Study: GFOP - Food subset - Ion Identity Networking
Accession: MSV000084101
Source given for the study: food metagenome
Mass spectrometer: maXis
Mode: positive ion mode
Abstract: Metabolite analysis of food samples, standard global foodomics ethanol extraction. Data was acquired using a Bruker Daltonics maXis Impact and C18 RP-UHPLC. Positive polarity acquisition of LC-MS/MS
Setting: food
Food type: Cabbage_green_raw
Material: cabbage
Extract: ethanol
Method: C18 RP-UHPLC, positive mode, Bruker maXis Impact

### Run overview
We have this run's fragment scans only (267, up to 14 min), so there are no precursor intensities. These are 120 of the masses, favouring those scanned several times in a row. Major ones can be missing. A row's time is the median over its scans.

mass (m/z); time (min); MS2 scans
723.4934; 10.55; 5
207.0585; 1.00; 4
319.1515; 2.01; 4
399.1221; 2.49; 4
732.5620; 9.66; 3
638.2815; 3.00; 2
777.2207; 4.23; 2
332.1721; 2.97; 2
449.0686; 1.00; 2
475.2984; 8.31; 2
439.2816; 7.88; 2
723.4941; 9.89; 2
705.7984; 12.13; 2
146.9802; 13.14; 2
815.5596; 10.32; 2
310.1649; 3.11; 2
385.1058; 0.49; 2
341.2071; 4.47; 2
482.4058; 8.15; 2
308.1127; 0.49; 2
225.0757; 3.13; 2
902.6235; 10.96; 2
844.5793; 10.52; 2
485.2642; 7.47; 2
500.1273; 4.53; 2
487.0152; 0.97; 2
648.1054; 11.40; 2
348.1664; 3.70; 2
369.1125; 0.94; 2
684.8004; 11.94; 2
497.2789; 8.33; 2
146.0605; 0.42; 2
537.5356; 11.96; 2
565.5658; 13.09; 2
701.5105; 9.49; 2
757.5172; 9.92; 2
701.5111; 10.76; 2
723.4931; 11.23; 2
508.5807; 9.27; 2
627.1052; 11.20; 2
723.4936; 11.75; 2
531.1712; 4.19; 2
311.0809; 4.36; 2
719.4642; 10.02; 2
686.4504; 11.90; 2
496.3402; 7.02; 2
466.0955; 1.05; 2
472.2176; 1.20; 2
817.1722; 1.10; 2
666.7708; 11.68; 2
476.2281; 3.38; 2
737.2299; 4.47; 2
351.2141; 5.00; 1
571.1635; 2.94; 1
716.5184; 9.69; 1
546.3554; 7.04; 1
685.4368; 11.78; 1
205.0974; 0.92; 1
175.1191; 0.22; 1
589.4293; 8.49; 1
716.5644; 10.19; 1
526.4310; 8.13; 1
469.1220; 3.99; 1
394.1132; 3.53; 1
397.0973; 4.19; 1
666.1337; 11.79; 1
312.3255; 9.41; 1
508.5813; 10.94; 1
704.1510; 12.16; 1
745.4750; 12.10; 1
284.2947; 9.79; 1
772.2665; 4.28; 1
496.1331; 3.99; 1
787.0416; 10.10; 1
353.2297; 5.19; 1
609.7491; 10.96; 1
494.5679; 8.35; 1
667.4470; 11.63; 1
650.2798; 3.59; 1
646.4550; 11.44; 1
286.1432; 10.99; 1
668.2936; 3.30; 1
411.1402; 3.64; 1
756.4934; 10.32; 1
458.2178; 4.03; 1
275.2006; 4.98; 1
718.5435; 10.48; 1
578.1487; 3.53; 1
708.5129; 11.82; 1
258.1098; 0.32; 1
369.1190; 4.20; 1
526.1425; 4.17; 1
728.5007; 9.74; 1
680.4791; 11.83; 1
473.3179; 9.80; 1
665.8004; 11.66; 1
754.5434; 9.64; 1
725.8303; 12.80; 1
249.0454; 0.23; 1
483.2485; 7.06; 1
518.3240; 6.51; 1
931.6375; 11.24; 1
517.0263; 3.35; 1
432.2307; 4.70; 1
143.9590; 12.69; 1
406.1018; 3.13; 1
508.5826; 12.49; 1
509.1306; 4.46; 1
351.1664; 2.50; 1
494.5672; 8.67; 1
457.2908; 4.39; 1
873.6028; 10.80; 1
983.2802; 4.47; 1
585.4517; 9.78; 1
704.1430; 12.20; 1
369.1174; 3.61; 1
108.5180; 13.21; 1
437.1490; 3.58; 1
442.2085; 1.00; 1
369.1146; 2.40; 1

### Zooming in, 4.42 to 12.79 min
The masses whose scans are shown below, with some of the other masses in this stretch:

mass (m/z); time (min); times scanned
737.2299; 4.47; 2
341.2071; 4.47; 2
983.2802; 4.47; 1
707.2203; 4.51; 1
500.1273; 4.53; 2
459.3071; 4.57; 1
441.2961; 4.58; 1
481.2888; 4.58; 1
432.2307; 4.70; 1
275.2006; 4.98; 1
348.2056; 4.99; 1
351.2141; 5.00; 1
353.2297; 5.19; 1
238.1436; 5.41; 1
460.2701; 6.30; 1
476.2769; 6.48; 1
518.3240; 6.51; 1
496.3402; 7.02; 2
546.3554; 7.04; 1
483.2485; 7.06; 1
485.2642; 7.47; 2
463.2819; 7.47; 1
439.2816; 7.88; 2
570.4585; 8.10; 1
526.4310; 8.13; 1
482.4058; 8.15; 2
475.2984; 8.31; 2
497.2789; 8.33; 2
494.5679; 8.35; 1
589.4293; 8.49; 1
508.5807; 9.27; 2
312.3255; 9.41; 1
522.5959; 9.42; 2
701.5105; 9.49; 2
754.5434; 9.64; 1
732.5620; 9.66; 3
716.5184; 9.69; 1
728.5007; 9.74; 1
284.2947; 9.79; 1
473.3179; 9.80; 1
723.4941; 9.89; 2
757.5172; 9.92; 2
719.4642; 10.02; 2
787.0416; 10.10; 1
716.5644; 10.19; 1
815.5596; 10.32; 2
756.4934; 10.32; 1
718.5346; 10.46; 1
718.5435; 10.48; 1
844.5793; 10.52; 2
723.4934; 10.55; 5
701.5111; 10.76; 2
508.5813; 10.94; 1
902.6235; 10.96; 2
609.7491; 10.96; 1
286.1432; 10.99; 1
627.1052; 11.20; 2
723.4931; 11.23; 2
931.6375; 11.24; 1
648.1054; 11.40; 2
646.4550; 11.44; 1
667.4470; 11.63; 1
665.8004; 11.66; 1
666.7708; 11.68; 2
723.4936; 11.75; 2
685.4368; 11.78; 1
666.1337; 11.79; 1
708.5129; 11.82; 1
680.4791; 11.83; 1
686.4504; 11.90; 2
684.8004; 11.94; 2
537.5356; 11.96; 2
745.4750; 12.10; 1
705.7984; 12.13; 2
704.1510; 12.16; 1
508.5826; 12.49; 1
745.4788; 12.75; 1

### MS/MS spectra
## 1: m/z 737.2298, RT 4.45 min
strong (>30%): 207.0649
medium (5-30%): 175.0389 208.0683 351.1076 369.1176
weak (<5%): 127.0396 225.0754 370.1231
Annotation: Ion C34H41O18+, likely [M+H-H2O]+ of C34H42O19; structure open. Class: Cinnamic acids and derivatives.
Annotated peaks: 175.0389 = C10H7O3+; 207.0649 = C11H11O4+; 351.1076 = C17H19O8+; 369.1176 = C17H21O9+
Chance of each structure for C34H42O19 [M+H-H2O]+: 1,2-Disinapoylgentiobiose, COc1cc(C=CC(=O)OC2OC(COC3OC(CO)C(O)C(O)C3O)C(O)C(O)C2OC(=O)C=Cc2cc(OC)c(O)c(OC)c2)cc(OC)c1O (6%); 3',6-Disinapoylsucrose, COc1cc(C=CC(=O)OCC2OC(OC3(CO)OC(CO)C(O)C3OC(=O)C=Cc3cc(OC)c(O)c(OC)c3)C(O)C(O)C2O)cc(OC)c1O (6%); COc1cc(C=CC(=O)OCC2OC(CO)(OC3OC(CO)C(O)C(OC(=O)C=Cc4cc(OC)c(O)c(OC)c4)C3O)C(O)C2O)cc(OC)c1O (3%); other (85%)

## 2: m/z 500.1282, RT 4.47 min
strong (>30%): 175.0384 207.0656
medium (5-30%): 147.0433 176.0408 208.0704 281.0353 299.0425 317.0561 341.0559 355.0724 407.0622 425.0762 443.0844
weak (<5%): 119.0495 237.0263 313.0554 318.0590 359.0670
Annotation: Formula only (level 4): C25H18FN7O2S, [M+H]+.
Annotated peaks: 299.0425 = C16H10FNO2S+•; 341.0559 = C21H10FN2S+

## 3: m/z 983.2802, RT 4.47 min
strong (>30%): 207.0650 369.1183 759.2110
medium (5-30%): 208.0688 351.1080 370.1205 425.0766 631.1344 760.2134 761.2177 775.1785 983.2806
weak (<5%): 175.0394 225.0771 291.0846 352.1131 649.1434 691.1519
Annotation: Ion C45H52NaO23+, likely [M+Na]+ of C45H52O23; structure open. Class: Cinnamic acids and derivatives.
Annotated peaks: 175.0394 = C10H7O3+; 207.0650 = C11H11O4+; 351.1080 = C17H19O8+; 369.1183 = C17H21O9+; 425.0766 = C11H21O17+; 983.2806 = C45H52NaO23+ precursor
Chance of each structure for C45H52O23 [M+Na]+: COc1cc(C=CC(=O)OC2OC(COC3OC(CO)C(O)C(O)C3OC(=O)C=Cc3cc(OC)c(O)c(OC)c3)C(O)C(O)C2OC(=O)C=Cc2cc(OC)c(O)c(OC)c2)cc(OC)c1O (45%); other (55%)

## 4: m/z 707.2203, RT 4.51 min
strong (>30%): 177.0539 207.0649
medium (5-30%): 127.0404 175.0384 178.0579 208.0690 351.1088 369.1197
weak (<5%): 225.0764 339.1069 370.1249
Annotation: Composition C33H39O17+; not identified further. Class: Cinnamic acids and derivatives.
Annotated peaks: 175.0384 = C10H7O3+; 177.0539 = C10H9O3+; 207.0649 = C11H11O4+; 339.1069 = C16H19O8+; 351.1088 = C17H19O8+; 369.1197 = C17H21O9+
Chance of each structure for C33H40O18 [M+H-H2O]+: 2-Feruloyl-1-sinapoylgentiobiose, COc1cc(C=CC(=O)OC2C(OC(=O)C=Cc3cc(OC)c(O)c(OC)c3)OC(COC3OC(CO)C(O)C(O)C3O)C(O)C2O)ccc1O (6%); Arillanin A, COc1cc(C=CC(=O)OC2C(O)C(CO)OC2(CO)OC2OC(COC(=O)C=Cc3cc(OC)c(O)c(OC)c3)C(O)C(O)C2O)ccc1O (4%); COc1cc(C=CC(=O)OC2C(O)C(CO)OC(OC3(CO)OC(COC(=O)C=Cc4cc(OC)c(O)c(OC)c4)C(O)C3O)C2O)ccc1O (3%); other (87%)

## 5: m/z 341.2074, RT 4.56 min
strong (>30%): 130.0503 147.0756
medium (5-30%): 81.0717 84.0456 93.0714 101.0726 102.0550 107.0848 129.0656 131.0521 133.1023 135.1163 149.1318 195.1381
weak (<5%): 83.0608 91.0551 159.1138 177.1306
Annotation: Fragments with one fitting formula: 135.1163 C10H15+, 130.0503 C5H8NO3+, 129.0656 C5H9N2O2+, 102.0550 C4H8NO2+. Formula: undetermined. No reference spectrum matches.

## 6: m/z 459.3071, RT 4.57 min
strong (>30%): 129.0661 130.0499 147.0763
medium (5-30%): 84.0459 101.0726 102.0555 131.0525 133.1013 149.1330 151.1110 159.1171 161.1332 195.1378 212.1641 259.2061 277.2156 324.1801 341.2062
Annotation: Ion C23H43N2O7+, likely [M+H]+ of C23H42N2O7; structure open. Class: Carboxylic acids and derivatives.
Annotated peaks: 102.0555 = C4H8NO2+; 129.0661 = C5H9N2O2+; 130.0499 = C5H8NO3+; 133.1013 = C10H13+; 147.0763 = C5H11N2O3+; 149.1330 = C11H17+; 151.1110 = C10H15O+; 159.1171 = C12H15+; 161.1332 = C12H17+; 195.1378 = C12H19O2+; 212.1641 = C12H22NO2+; 277.2156 = C18H29O2+; 341.2062 = C17H29N2O5+

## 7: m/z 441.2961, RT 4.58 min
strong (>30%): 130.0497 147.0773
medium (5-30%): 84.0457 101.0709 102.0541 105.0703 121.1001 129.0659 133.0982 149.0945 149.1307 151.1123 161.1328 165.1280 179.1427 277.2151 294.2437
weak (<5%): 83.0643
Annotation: Appears at about the same time as scan 6, and together they fit one molecule, C23H42N2O7, as [M+H]+ there and [M+H-H2O]+ here. That would make the ion C23H41N2O6+.
Annotated peaks: 101.0709 = C4H9N2O+; 102.0541 = C4H8NO2+; 105.0703 = C8H9+; 129.0659 = C5H9N2O2+; 130.0497 = C5H8NO3+; 133.0982 = C5H13N2O2+; 147.0773 = C5H11N2O3+; 151.1123 = C10H15O+; 161.1328 = C12H17+; 165.1280 = C11H17O+; 179.1427 = C12H19O+; 294.2437 = C18H32NO2+

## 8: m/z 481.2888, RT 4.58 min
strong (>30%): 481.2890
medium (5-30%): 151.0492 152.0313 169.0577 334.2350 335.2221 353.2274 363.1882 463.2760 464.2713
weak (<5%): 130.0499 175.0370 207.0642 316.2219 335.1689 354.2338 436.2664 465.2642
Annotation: Elutes with scan 6, and the two masses fit one molecule, C23H42N2O7, as [M+H]+ there and [M+Na]+ here. That would make the ion C23H42N2NaO7+.
Annotated peaks: 130.0499 = C5H8NO3+; 152.0313 = C5H7NNaO3+; 169.0577 = C5H10N2NaO3+; 175.0370 = C8H8NaO3+; 334.2350 = C18H33NNaO3+; 335.2221 = C20H31O4+; 353.2274 = C15H33N2O7+; 363.1882 = C17H28N2NaO5+; 436.2664 = C22H39NNaO6+

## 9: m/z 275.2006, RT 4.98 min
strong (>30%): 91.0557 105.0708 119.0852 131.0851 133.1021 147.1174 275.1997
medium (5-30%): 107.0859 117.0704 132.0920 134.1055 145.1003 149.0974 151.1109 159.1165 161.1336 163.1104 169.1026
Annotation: Fragments with one fitting formula: 159.1165 C12H15+, 147.1174 C11H15+, 131.0851 C10H11+, 119.0852 C9H11+, 117.0704 C9H9+, 107.0859 C8H11+. Formula: undetermined. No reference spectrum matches.

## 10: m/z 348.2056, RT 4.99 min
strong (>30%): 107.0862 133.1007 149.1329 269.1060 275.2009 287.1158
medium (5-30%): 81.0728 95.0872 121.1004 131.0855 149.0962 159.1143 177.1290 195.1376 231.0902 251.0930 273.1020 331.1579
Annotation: Fragments with one fitting formula: 149.1329 C11H17+, 149.0962 C10H13O+, 133.1007 C10H13+, 131.0855 C10H11+, 107.0862 C8H11+. Formula: undetermined. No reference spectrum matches.

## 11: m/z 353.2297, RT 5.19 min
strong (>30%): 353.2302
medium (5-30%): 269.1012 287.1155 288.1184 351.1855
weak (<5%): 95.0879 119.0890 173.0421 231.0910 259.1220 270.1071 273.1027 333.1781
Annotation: Best ion formula, uncertain: C18H34NaO5+. A better scan would help confirm this.

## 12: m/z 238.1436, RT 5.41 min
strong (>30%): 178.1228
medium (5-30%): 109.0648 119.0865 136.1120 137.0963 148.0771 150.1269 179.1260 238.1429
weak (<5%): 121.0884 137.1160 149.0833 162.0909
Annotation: Ion C13H20NO3+, likely [M+H]+ of C13H19NO3; structure open.
Annotated peaks: 109.0648 = C7H9O+; 119.0865 = C9H11+; 136.1120 = C9H14N+; 137.0963 = C9H13O+; 150.1269 = C10H16N+; 178.1228 = C11H16NO+; 238.1429 = C13H20NO3+ precursor

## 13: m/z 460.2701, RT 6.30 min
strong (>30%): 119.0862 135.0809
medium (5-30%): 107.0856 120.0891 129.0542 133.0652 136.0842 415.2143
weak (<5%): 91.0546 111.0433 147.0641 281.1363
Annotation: Fragments with one fitting formula: 135.0809 C9H11O+, 119.0862 C9H11+, 107.0856 C8H11+. Formula: undetermined. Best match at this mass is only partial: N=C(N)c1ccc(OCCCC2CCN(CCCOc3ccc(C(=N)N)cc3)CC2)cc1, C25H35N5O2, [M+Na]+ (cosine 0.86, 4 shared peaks).

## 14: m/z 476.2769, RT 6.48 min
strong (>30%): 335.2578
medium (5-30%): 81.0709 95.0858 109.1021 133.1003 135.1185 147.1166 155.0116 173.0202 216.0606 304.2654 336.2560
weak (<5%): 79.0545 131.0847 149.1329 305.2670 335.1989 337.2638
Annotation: Level 3: LPE 18:3 | C23H42NO7P | [M+H]+. The chain is known only by its carbons and double bonds.
Annotated peaks: 79.0545 = C6H7+; 95.0858 = C7H11+; 109.1021 = C8H13+; 131.0847 = C10H11+; 133.1003 = C10H13+; 147.1166 = C11H15+; 149.1329 = C11H17+; 173.0202 = C3H10O6P+; 335.1989 = C16H32O5P+; 335.2578 = C21H35O3+

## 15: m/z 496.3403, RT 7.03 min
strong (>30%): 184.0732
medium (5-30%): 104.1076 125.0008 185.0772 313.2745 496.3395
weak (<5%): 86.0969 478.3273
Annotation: lysophosphatidylcholine; LPC 16:0; C24H50NO7P; [M+H]+. The spectrum gives chain length, not branching or attachment site.
Annotated peaks: 86.0969 = C5H12N+; 104.1076 = C5H14NO+; 125.0008 = C2H6O4P+; 184.0732 = C5H15NO4P+; 313.2745 = C19H37O3+; 496.3395 = C24H51NO7P+ precursor

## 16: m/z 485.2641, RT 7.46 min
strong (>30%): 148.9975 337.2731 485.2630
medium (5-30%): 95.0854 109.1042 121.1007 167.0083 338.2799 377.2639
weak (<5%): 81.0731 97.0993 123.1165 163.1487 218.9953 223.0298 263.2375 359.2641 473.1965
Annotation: Tentatively CCCCCC=CCC=CCCCCCCCC(=O)OCC(O)COP(=O)(O)OCC or a related isomer (C23H43O7P, [M+Na]+). Class: Glycerophospholipids.
Annotated peaks: 95.0854 = C7H11+; 121.1007 = C9H13+; 148.9975 = C2H7NaO4P+; 167.0083 = C2H9NaO5P+; 337.2731 = C21H37O3+; 485.2630 = C23H43NaO7P+ precursor
Chance of each structure for C23H43O7P [M+Na]+: CCCCCC=CCC=CCCCCCCCC(=O)OCC(O)COP(=O)(O)OCC (35%); CCCCCC=CCC=CCCCCCCCC(=O)OCC(O)COP(=O)(OC)OC (in silico) (7%); other (58%)

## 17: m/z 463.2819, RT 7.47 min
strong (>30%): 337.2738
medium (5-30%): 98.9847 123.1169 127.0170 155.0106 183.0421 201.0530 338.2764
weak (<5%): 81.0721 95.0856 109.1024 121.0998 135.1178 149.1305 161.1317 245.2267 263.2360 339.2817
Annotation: Comes out with scan 16, and together they fit one molecule, C23H43O7P, as [M+Na]+ there and [M+H]+ here. Tentatively CCCCCC=CCC=CCCCCCCCC(=O)OCC(O)COP(=O)(O)OCC or a related isomer (C23H43O7P, [M+H]+). Class: Glycerophospholipids.
Annotated peaks: 98.9847 = H4O4P+; 123.1169 = C9H15+; 155.0106 = C3H8O5P+; 183.0421 = C5H12O5P+; 201.0530 = C5H14O6P+; 337.2738 = C21H37O3+
Chance of each structure for C23H43O7P [M+H]+: CCCCCC=CCC=CCCCCCCCC(=O)OCC(O)COP(=O)(O)OCC (41%); CCCCCC=CCC=CCCCCCCCC(=O)OC(CO)COP(=O)(O)OCC (in silico) (5%); other (54%)

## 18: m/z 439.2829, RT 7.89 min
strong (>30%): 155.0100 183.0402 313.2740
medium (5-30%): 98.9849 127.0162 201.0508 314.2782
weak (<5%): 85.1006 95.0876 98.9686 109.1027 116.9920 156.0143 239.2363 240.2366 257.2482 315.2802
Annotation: Tentatively CCCCCCCCCCCCCCCC(=O)OCC(O)COP(=O)(O)OCC or a related isomer (C21H43O7P, [M+H]+). Class: Glycerophospholipids.
Annotated peaks: 98.9849 = H4O4P+; 127.0162 = C2H8O4P+; 155.0100 = C3H8O5P+; 239.2363 = C16H31O+; 313.2740 = C19H37O3+

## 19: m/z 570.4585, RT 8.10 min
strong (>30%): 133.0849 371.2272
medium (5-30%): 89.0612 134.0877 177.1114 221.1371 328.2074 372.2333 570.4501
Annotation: Composition C29H64NO9+; not identified further. A better scan would help confirm this.

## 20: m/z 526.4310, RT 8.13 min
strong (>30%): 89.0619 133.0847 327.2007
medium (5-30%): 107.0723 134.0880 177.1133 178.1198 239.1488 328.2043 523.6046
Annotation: Composition C27H60NO8+; not identified further. A better scan would help confirm this.

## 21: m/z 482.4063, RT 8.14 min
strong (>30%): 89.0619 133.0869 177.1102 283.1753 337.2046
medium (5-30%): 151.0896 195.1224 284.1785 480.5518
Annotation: Ion C25H56NO7+, likely [M+NH4]+ of C25H52O7; structure open. Class: Organooxygen compounds. A better scan would help confirm this.
Annotated peaks: 195.1224 = C8H19O5+; 283.1753 = C12H27O7+
Chance of each structure for C25H52O7 [M+NH4]+: CCCCCCCCCCCCCOCCOCCOCCOCCOCCOCCO (22%); CCCCCCCCCCCC(C)OCCOCCOCCOCCOCCOCCO (in silico) (6%); other (72%)

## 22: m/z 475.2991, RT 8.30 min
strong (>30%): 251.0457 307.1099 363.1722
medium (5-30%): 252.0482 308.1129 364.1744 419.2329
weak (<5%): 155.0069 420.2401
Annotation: Ion C28H44O4P+, likely [M+H]+ of C28H43O4P; structure open. Class: Organic phosphoric acids and derivatives.
Annotated peaks: 307.1099 = C16H20O4P+; 363.1722 = C20H28O4P+

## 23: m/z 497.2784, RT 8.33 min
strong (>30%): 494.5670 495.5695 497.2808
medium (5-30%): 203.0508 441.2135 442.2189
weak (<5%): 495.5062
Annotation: Appears at about the same time as scan 22, and together they fit one molecule, C28H43O4P, as [M+H]+ there and [M+Na]+ here. So this ion is probably C28H43NaO4P+.

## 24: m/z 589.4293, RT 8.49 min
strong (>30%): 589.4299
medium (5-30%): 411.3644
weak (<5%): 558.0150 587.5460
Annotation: Composition C30H62NaO9+; not identified further. Another ion of the same compound would help confirm this.

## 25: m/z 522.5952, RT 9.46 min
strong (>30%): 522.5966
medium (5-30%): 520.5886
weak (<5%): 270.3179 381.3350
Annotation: Best ion formula, uncertain: C36H76N+. A better scan would help confirm this.

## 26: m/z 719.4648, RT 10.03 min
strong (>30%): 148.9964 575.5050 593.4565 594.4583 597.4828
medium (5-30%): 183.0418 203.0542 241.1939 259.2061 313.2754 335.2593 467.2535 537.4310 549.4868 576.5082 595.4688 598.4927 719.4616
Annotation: A weak lead: PA 36:4, C39H69O8P, [M+Na]+. Another ion of the same compound would help confirm this.
Annotated peaks: 259.2061 = C18H27O+; 335.2593 = C21H35O3+; 467.2535 = C23H41NaO6P+; 537.4310 = C36H57O3+; 575.5050 = C37H67O4+; 595.4688 = C37H64NaO4+; 719.4616 = C39H69NaO8P+ precursor

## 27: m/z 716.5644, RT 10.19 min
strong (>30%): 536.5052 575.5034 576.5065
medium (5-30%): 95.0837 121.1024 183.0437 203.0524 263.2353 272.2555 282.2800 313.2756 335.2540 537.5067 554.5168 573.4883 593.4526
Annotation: Ion C40H78NO9+, likely [M+H-H2O]+ of C40H79NO10; structure open. A better scan would help confirm this.
Annotated peaks: 183.0437 = C12H7O2+; 282.2800 = C18H36NO+; 536.5052 = C34H66NO3+; 554.5168 = C34H68NO4+; 573.4883 = C37H65O4+; 575.5034 = C37H67O4+

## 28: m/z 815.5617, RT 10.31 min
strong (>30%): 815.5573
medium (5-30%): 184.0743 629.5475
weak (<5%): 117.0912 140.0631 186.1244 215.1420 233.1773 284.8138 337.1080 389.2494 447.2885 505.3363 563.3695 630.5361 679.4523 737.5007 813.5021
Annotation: Fragments with one fitting formula: 117.0912 C6H13O2+. Formula: undetermined. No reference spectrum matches.

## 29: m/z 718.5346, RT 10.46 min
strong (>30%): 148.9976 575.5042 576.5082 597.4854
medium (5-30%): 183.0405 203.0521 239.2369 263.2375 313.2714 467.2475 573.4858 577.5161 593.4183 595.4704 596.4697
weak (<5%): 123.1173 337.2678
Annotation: Tentatively 1-palmitoyl-2-linoleoyl-glycero-3-phosphoethanol, CCCCCC=CCC=CCCCCCCCC(=O)OC(COC(=O)CCCCCCCCCCCCCCC)COP(=O)(O)OCC or a related isomer (C39H73O8P, [M+NH4]+). Class: Glycerophospholipids.
Annotated peaks: 123.1173 = C9H15+; 239.2369 = C16H31O+; 263.2375 = C18H31O+; 573.4858 = C37H65O4+; 575.5042 = C37H67O4+; 593.4183 = C31H62O8P+; 595.4704 = C32H68O7P+; 596.4697 = C38H62NO4+; 597.4854 = C32H70O7P+

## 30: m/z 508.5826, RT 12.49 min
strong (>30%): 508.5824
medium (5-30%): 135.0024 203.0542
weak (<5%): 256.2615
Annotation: Reads as inorganic or metal-containing ion. A better scan would help confirm this.

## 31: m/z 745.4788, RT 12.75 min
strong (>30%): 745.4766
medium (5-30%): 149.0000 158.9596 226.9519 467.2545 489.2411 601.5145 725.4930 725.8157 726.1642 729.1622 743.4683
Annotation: Composition C41H71NaO8P+; not identified further. A better scan would help confirm this.

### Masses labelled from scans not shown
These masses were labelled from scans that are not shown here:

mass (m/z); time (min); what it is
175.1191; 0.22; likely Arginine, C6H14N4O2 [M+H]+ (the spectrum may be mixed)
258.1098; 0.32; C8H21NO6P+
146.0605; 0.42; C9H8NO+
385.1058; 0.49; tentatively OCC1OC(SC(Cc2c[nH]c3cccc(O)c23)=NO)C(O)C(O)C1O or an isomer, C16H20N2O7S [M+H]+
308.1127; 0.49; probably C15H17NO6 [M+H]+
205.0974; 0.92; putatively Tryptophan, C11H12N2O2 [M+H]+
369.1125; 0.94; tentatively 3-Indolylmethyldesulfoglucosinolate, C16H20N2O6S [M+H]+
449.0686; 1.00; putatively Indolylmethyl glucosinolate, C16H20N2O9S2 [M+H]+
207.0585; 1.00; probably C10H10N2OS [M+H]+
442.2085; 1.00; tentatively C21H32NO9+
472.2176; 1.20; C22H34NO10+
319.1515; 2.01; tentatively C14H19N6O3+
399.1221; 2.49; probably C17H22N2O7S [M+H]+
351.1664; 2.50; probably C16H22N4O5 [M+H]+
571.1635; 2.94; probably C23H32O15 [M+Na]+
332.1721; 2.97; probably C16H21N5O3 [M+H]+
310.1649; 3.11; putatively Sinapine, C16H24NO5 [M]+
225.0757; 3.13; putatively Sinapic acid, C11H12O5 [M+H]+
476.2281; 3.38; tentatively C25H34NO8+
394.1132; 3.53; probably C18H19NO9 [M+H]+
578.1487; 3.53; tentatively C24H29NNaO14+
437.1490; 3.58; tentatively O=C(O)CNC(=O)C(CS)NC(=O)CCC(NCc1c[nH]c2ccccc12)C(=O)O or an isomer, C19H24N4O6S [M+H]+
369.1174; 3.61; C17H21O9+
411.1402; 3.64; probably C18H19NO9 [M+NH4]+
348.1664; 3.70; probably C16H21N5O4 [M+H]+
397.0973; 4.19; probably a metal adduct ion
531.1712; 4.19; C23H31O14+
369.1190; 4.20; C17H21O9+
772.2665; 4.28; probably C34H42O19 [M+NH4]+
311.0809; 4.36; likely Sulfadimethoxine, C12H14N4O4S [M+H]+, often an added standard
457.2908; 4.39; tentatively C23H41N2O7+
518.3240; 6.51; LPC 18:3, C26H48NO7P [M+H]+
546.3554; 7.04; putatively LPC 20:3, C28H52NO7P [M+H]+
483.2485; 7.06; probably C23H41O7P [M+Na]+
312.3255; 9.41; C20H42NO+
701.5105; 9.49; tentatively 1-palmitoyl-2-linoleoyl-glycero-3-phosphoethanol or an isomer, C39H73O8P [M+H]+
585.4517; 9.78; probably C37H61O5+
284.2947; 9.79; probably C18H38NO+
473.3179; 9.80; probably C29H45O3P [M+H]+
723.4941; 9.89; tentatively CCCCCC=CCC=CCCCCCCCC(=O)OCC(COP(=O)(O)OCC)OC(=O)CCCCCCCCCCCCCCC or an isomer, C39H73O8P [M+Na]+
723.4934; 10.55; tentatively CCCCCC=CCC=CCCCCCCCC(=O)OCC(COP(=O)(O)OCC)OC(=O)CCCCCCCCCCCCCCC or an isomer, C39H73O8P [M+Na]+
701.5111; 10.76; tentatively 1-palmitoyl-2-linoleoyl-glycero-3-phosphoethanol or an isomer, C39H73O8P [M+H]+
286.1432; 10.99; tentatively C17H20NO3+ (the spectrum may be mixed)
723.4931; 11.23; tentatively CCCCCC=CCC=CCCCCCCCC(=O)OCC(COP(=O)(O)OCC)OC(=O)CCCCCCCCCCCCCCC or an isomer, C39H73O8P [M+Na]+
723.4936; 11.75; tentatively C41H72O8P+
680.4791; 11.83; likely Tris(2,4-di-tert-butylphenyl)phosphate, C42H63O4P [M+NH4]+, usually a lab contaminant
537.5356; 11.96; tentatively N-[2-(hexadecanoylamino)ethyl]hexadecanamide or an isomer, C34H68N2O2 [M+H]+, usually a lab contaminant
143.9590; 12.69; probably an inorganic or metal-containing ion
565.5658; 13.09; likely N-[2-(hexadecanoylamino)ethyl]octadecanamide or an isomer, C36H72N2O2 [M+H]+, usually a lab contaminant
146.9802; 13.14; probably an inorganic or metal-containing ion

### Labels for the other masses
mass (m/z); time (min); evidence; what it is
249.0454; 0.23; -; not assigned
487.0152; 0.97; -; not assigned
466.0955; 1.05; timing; probably [M+NH4]+ of the molecule that gives 449.0686 (putatively Indolylmethyl glucosinolate)
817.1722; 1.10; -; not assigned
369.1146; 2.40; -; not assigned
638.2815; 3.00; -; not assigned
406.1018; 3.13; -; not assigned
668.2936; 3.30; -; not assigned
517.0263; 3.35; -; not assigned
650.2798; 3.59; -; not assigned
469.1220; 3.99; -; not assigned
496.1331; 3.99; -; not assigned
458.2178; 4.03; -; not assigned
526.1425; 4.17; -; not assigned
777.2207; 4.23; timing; probably [M+Na]+ of the molecule that gives 772.2665 (C34H42O19)
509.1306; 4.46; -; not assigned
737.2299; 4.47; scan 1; probably C34H42O19 [M+H-H2O]+
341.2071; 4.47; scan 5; not assigned
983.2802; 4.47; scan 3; probably C45H52O23 [M+Na]+
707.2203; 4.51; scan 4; C33H39O17+
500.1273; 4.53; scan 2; probably C25H18FN7O2S [M+H]+
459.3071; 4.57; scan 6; probably C23H42N2O7 [M+H]+
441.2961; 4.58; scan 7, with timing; probably [M+H-H2O]+ of the molecule that gives 459.3071 (C23H42N2O7)
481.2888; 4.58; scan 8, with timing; probably [M+Na]+ of the molecule that gives 459.3071 (C23H42N2O7)
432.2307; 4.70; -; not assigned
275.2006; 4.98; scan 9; not assigned
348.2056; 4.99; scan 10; not assigned
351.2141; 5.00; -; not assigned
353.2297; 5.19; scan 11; tentatively C18H34NaO5+
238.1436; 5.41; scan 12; probably C13H19NO3 [M+H]+
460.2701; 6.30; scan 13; not assigned
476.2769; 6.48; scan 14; LPE 18:3, C23H42NO7P [M+H]+
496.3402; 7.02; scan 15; LPC 16:0, C24H50NO7P [M+H]+
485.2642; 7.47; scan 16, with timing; probably [M+Na]+ of the molecule that gives 463.2819 (tentatively CCCCCC=CCC=CCCCCCCCC(=O)OCC(O)COP(=O)(O)OCC or an isomer)
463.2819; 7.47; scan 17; tentatively CCCCCC=CCC=CCCCCCCCC(=O)OCC(O)COP(=O)(O)OCC or an isomer, C23H43O7P [M+H]+
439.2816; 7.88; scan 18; tentatively CCCCCCCCCCCCCCCC(=O)OCC(O)COP(=O)(O)OCC or an isomer, C21H43O7P [M+H]+
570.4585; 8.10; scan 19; probably C29H64NO9+
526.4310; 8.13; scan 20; probably C27H60NO8+
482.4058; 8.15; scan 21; probably C25H52O7 [M+NH4]+
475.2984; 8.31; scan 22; probably C28H43O4P [M+H]+
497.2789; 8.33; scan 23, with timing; probably [M+Na]+ of the molecule that gives 475.2984 (C28H43O4P)
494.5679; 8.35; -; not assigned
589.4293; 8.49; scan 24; probably C30H62NaO9+
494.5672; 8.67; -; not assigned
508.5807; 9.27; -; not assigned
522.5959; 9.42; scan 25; tentatively C36H76N+
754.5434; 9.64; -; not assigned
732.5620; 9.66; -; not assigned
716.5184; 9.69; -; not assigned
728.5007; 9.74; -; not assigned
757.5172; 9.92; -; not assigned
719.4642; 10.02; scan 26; tentatively PA 36:4, C39H69O8P [M+Na]+
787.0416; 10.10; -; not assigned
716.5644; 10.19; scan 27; probably C40H79NO10 [M+H-H2O]+
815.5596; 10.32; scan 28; not assigned
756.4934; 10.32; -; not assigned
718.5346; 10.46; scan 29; tentatively 1-palmitoyl-2-linoleoyl-glycero-3-phosphoethanol or an isomer, C39H73O8P [M+NH4]+
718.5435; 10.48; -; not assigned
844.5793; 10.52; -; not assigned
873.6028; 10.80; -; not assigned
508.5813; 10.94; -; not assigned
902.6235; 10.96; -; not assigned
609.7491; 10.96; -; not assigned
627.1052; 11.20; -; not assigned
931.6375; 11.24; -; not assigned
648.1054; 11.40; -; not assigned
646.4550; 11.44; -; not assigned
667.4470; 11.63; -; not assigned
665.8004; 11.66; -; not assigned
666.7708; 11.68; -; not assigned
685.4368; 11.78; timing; probably [M+Na]+ of the molecule that gives 680.4791 (likely Tris(2,4-di-tert-butylphenyl)phosphate), usually a lab contaminant
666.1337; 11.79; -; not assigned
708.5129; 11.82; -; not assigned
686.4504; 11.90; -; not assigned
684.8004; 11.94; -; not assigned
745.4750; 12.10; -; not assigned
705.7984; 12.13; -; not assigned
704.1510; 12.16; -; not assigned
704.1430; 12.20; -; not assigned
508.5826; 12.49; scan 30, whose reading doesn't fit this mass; not assigned
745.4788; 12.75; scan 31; probably C41H71NaO8P+
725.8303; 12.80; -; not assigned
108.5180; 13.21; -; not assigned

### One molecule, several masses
- At 1.00 min, 2 masses probably come from one molecule, putatively Indolylmethyl glucosinolate (C16H20N2O9S2): 449.0686 [M+H]+ and 466.0955 [M+NH4]+.
- At 4.28 min, 2 masses probably come from one molecule, C34H42O19: 772.2665 [M+NH4]+ and 777.2207 [M+Na]+.
- At 4.57 min, 3 masses probably come from one molecule, C23H42N2O7: 459.3071 [M+H]+, 481.2888 [M+Na]+ and 441.2961 [M+H-H2O]+.
- At 7.47 min, 2 masses probably come from one molecule, tentatively CCCCCC=CCC=CCCCCCCCC(=O)OCC(O)COP(=O)(O)OCC or an isomer (C23H43O7P): 463.2819 [M+H]+ and 485.2642 [M+Na]+.
- At 8.31 min, 2 masses probably come from one molecule, C28H43O4P: 475.2984 [M+H]+ and 497.2789 [M+Na]+.
- At 11.83 min, 2 masses probably come from one molecule, likely Tris(2,4-di-tert-butylphenyl)phosphate (C42H63O4P), usually a lab contaminant: 680.4791 [M+NH4]+ and 685.4368 [M+Na]+.